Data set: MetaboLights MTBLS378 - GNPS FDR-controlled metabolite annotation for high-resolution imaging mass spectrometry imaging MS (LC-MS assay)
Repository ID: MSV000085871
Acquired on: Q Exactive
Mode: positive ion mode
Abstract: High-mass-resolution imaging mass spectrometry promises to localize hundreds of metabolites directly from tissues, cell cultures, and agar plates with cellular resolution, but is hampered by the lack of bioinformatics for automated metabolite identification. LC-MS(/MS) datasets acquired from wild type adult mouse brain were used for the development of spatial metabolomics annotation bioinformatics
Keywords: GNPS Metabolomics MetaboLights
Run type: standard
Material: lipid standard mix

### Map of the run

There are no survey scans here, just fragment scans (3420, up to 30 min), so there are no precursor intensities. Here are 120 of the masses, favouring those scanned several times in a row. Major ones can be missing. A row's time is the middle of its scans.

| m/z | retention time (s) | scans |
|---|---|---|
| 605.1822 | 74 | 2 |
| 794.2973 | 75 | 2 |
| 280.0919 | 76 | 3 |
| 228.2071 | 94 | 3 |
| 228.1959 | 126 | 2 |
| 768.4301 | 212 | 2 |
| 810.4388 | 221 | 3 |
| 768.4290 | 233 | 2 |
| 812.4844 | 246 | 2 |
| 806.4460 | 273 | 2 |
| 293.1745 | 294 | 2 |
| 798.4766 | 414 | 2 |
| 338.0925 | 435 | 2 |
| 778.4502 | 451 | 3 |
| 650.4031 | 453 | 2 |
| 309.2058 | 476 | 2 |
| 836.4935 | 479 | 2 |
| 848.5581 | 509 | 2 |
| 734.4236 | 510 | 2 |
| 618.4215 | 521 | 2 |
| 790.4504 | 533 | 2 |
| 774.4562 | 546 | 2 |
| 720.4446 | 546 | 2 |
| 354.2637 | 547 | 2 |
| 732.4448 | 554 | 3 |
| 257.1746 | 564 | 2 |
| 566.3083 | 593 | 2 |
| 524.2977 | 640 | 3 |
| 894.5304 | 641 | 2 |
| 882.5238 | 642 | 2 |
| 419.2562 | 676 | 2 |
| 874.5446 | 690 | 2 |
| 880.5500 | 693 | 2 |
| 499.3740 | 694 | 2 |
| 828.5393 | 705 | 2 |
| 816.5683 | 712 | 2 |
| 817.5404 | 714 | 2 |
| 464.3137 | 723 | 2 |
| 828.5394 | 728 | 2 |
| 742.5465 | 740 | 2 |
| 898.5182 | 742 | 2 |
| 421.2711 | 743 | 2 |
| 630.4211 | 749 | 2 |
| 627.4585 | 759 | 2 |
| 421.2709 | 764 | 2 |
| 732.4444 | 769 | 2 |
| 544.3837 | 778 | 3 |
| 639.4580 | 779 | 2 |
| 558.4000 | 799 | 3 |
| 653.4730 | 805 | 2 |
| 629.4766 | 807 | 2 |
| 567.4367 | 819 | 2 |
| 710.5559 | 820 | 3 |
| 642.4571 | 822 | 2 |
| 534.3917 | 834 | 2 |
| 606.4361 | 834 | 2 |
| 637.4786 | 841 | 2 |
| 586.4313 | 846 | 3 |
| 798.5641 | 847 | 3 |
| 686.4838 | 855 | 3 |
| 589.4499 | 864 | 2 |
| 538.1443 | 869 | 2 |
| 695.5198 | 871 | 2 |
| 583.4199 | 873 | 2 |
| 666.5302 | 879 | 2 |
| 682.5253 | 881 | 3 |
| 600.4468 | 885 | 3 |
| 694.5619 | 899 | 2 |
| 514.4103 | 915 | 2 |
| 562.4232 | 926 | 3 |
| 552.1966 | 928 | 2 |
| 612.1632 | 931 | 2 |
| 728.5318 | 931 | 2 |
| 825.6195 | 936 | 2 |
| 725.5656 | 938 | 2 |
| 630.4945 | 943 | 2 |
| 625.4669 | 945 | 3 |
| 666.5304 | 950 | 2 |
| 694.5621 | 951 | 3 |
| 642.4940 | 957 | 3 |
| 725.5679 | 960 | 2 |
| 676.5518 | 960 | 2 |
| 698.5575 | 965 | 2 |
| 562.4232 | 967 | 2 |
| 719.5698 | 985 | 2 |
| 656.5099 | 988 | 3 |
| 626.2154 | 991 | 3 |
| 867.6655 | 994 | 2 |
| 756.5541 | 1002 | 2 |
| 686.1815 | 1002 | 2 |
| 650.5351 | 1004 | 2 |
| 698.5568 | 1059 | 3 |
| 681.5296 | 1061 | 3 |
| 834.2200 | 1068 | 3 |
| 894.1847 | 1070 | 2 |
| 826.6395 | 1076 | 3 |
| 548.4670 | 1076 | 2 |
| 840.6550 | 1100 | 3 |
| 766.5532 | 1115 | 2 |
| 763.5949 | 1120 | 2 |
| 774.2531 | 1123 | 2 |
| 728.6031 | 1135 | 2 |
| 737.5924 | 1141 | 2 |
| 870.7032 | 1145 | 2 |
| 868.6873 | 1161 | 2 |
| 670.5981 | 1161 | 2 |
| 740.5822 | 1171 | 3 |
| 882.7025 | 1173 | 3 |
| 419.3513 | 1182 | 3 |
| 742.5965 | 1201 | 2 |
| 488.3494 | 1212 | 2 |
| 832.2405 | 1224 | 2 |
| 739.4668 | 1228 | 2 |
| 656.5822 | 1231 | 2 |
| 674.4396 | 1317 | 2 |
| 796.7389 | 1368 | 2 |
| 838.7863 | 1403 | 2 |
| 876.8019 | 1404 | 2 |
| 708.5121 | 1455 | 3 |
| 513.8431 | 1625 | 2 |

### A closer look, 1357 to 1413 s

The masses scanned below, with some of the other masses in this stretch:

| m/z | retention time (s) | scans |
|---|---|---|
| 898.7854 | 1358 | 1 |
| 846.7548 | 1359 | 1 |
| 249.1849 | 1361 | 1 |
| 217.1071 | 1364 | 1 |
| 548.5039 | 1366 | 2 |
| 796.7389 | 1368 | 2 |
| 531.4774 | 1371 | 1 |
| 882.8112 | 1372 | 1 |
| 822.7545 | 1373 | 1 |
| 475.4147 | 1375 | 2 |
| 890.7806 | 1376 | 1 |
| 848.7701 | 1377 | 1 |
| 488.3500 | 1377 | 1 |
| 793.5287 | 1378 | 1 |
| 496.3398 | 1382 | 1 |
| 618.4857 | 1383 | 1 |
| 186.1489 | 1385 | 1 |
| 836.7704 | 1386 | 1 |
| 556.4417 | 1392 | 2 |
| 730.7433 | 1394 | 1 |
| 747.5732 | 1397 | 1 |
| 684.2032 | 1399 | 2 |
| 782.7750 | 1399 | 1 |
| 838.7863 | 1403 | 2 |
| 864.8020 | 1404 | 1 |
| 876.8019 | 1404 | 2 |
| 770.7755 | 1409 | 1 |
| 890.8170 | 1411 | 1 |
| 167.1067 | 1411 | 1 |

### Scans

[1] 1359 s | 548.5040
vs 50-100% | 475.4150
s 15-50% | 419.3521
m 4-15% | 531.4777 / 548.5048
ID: Fragment formulas: 475.4150 C31H55O3+, 419.3521 C27H47O3+. Likely Irganox 1076, CCCCCCCCCCCCCCCCCCOC(=O)CCc1cc(C(C)(C)C)c(O)c(C(C)(C)C)c1 or a close isomer (C35H62O3, [M+NH4]+). Likely class: Fatty Acyls.

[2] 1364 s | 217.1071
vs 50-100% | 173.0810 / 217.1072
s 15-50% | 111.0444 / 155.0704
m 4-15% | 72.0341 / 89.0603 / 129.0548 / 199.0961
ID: Tentatively Lactone G (AA-DEG), O=C1CCCCC(=O)OCCOCCO1 (C10H16O5, [M+H]+). This scan alone may not settle the call.
Structure candidates for C10H16O5 [M+H]+, most likely first: Lactone G (AA-DEG), O=C1CCCCC(=O)OCCOCCO1, p=51%; none of these, p=49%

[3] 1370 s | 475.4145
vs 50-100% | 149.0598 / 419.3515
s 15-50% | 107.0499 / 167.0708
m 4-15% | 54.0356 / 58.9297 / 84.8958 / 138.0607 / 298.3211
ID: [M+H]+ of C31H54O3; a weak lead is octadecyl 3-(3-tert-butyl-4-hydroxyphenyl)propanoate, CCCCCCCCCCCCCCCCCCOC(=O)CCc1ccc(O)c(C(C)(C)C)c1 or something close to it. Likely class: Fatty Acyls.
Structure candidates for C31H54O3 [M+H]+, most likely first: octadecyl 3-(3-tert-butyl-4-hydroxyphenyl)propanoate, CCCCCCCCCCCCCCCCCCOC(=O)CCc1ccc(O)c(C(C)(C)C)c1, p=34%; tetradecyl 3-(3,5-ditert-butyl-4-hydroxyphenyl)propanoate, CCCCCCCCCCCCCCOC(=O)CCc1cc(C(C)(C)C)c(O)c(C(C)(C)C)c1, p=6%; octadecan-2-yl 3-(3-tert-butyl-4-hydroxyphenyl)propanoate, CCCCCCCCCCCCCCCCC(C)OC(=O)CCc1ccc(O)c(C(C)(C)C)c1, p=4%; octadecyl 3-(2-tert-butyl-4-hydroxyphenyl)propanoate, CCCCCCCCCCCCCCCCCCOC(=O)CCc1ccc(O)cc1C(C)(C)C, p=4%; none of these, p=52%

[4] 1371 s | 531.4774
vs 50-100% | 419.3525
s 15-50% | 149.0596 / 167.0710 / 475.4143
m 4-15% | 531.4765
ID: Likely Irganox 1076, CCCCCCCCCCCCCCCCCCOC(=O)CCc1cc(C(C)(C)C)c(O)c(C(C)(C)C)c1 or a close isomer (C35H62O3, [M+H]+). Likely class: Fatty Acyls.
Structure candidates for C35H62O3 [M+H]+, most likely first: Irganox 1076, CCCCCCCCCCCCCCCCCCOC(=O)CCc1cc(C(C)(C)C)c(O)c(C(C)(C)C)c1, p=47%; none of these, p=53%

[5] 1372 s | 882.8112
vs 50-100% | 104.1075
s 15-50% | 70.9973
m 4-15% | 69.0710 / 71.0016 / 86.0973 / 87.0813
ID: Ion formula probably C54H108NO7+. This scan alone may not settle the call.

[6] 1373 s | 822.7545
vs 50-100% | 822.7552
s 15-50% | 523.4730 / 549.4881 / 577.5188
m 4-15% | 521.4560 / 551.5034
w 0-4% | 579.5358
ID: Peaks explained: 549.4881 C35H65O4+, 523.4730 C33H63O4+. Lipid: TG 48:1 (C51H96O6, [M+NH4]+). Sum composition; the individual chains are not resolved.

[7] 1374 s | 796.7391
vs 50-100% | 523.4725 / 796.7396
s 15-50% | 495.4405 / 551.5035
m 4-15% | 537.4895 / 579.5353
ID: Level 3: TG 46:0 | C49H94O6 | [M+NH4]+. Only the total of carbons and double bonds is known.

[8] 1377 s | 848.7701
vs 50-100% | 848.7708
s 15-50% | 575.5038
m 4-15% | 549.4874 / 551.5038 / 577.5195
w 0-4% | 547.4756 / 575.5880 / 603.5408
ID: Peaks explained: 575.5038 C37H67O4+, 551.5038 C35H67O4+, 549.4874 C35H65O4+. [M+NH4]+ of TG 50:2, C53H98O6 (rule-based lipid annotation).

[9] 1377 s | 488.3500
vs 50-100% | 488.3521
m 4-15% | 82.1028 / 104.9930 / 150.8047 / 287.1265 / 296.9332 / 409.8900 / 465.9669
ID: Ion formula probably C26H51NO5P+. This scan alone may not settle the call.

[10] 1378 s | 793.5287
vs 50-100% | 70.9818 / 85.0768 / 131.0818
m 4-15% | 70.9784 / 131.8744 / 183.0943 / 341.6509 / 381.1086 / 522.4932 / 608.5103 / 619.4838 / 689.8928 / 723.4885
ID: Low-mass fragments fit 131.0818 C5H11N2O2+, 85.0768 C4H9N2+.

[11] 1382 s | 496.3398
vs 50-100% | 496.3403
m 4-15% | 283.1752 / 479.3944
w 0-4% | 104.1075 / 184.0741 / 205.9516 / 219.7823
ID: Ion formula probably C24H51NO7P+. This scan alone may not settle the call.

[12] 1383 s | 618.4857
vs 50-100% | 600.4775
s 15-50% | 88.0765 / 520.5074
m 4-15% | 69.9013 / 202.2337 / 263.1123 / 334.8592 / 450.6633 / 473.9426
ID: Tentatively the lipid CerP 34:1;O2 (C34H68NO6P, [M+H]+). This scan alone may not settle the call.

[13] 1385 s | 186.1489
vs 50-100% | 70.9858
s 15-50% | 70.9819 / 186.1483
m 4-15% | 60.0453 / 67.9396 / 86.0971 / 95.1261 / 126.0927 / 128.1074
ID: Ion formula probably C10H20NO2+. This scan alone may not settle the call. Some main peaks are unassigned, so the spectrum may be mixed.

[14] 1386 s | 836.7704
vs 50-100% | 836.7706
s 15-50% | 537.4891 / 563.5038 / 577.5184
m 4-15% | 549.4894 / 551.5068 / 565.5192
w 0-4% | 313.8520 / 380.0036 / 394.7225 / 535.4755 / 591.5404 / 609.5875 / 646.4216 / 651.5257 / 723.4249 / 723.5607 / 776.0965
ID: triacylglycerol; TG 49:1; C52H98O6; [M+NH4]+. Sum composition; the individual chains are not resolved.

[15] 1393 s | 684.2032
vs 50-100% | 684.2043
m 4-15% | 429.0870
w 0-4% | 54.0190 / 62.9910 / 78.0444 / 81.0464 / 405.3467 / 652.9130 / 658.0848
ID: Likely siloxane background ion. This scan alone may not settle the call.

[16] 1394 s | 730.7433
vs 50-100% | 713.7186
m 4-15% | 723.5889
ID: Ion formula probably C49H96NO2+. This scan alone may not settle the call.
Structure candidates for C49H92O2 [M+NH4]+, most likely first: heptatriaconta-6,9,28-trien-19-yl 9-methylundecanoate, CCCCCC=CCC=CCCCCCCCCC(CCCCCCCCC=CCCCCCCCC)OC(=O)CCCCCCCC(C)CC, p=24%; none of these, p=76%

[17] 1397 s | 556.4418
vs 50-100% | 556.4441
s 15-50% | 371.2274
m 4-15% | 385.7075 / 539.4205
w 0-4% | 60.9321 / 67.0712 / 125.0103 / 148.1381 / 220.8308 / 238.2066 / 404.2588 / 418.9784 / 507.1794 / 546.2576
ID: Ion formula probably C28H62NO9+. This scan alone may not settle the call.

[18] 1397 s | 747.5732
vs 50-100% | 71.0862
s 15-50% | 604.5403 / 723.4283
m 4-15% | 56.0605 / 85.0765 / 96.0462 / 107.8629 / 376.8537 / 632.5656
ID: Low-mass fragments fit 85.0765 C4H9N2+, 71.0862 C5H11+.

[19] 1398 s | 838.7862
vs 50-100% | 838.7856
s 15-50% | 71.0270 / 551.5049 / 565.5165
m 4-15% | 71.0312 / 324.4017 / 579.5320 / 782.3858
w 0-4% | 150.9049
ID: Level 3: TG 49:0 | C52H100O6 | [M+NH4]+.

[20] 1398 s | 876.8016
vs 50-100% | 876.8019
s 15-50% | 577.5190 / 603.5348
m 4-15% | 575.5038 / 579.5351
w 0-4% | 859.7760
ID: triacylglycerol; TG 52:2; C55H102O6; [M+NH4]+. Sum composition; the individual chains are not resolved.

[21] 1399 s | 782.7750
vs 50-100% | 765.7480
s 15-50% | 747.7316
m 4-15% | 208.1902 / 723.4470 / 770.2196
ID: Ion formula probably C48H100N3O4+.
Structure candidates for C48H96N2O4 [M+NH4]+, most likely first: CCCCCCCCCCCCCCCCCCN(CCCCCCCCCCCCCCCCCC)C(=O)COCCOCC(=O)N(CCC)CCC, p=43%; none of these, p=57%

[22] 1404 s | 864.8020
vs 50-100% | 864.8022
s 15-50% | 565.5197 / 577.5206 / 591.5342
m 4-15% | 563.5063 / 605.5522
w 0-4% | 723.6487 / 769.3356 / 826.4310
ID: Fragment formulas: 591.5342 C38H71O4+, 577.5206 C37H69O4+, 565.5197 C36H69O4+. [M+NH4]+ of TG 51:1, C54H102O6 (rule-based lipid annotation).

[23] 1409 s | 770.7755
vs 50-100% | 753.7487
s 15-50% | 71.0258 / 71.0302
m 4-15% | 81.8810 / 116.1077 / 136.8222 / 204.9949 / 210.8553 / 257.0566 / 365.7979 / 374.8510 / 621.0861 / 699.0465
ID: Precursor loses NH3 to 753.7487. Low-mass fragments fit 116.1077 C6H14NO+.

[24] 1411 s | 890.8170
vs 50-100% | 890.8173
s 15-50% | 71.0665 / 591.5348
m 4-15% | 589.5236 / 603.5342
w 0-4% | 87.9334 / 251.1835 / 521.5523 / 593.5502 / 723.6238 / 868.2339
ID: Fragments: 603.5342 C39H71O4+, 593.5502 C38H73O4+, 591.5348 C38H71O4+. Lipid: TG 53:2 (C56H104O6, [M+NH4]+). Only the total of carbons and double bonds is known.

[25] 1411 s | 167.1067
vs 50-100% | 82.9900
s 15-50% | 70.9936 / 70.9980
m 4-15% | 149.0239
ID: Ion formula probably C10H15O2+. This scan alone may not settle the call. Some main peaks are unassigned, so the spectrum may be mixed.

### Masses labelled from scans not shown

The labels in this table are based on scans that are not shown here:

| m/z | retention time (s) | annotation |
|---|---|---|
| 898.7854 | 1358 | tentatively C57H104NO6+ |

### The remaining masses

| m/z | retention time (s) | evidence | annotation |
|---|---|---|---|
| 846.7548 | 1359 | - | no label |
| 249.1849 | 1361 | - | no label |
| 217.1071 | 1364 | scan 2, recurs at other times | tentatively Lactone G (AA-DEG), C10H16O5 [M+H]+, usually a lab contaminant (perhaps background, or a peak's tail) |
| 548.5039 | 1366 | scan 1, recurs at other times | likely Irganox 1076 or an isomer, C35H62O3 [M+NH4]+, usually a lab contaminant (perhaps background, or a peak's tail) |
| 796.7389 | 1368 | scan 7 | TG 46:0, C49H94O6 [M+NH4]+ |
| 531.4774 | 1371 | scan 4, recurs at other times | likely Irganox 1076 or an isomer, C35H62O3 [M+H]+, usually a lab contaminant (perhaps background, or a peak's tail) |
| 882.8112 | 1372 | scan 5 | tentatively C54H108NO7+ |
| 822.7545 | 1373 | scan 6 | TG 48:1, C51H96O6 [M+NH4]+ |
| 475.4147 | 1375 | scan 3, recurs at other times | tentatively octadecyl 3-(3-tert-butyl-4-hydroxyphenyl)propanoate or an isomer, C31H54O3 [M+H]+, usually a lab contaminant (perhaps background, or a peak's tail) |
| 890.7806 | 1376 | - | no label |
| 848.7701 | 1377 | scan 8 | TG 50:2, C53H98O6 [M+NH4]+ |
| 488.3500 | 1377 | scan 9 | tentatively C26H51NO5P+ |
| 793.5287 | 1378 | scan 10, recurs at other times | no label (perhaps background, or a peak's tail) |
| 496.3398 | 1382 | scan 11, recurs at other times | tentatively C24H51NO7P+ (perhaps background, or a peak's tail) |
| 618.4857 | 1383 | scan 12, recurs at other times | tentatively CerP 34:1;O2, C34H68NO6P [M+H]+ (perhaps background, or a peak's tail) |
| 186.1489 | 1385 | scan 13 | tentatively C10H20NO2+ (the spectrum may be mixed) |
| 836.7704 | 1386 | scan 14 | TG 49:1, C52H98O6 [M+NH4]+ |
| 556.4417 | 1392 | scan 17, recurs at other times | tentatively C28H62NO9+ (perhaps background, or a peak's tail) |
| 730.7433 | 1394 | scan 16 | tentatively C49H96NO2+ |
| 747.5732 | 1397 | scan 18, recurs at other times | no label (perhaps background, or a peak's tail) |
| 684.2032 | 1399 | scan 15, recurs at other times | probably a siloxane background ion (perhaps background, or a peak's tail) |
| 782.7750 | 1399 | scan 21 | tentatively C48H100N3O4+ |
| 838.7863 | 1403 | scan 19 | TG 49:0, C52H100O6 [M+NH4]+ |
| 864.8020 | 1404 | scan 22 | TG 51:1, C54H102O6 [M+NH4]+ |
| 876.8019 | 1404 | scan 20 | TG 52:2, C55H102O6 [M+NH4]+ |
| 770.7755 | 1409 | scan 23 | no label |
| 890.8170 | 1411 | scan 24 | TG 53:2, C56H104O6 [M+NH4]+ |
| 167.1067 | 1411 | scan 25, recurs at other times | tentatively C10H15O2+ (the spectrum may be mixed) (perhaps background, or a peak's tail) |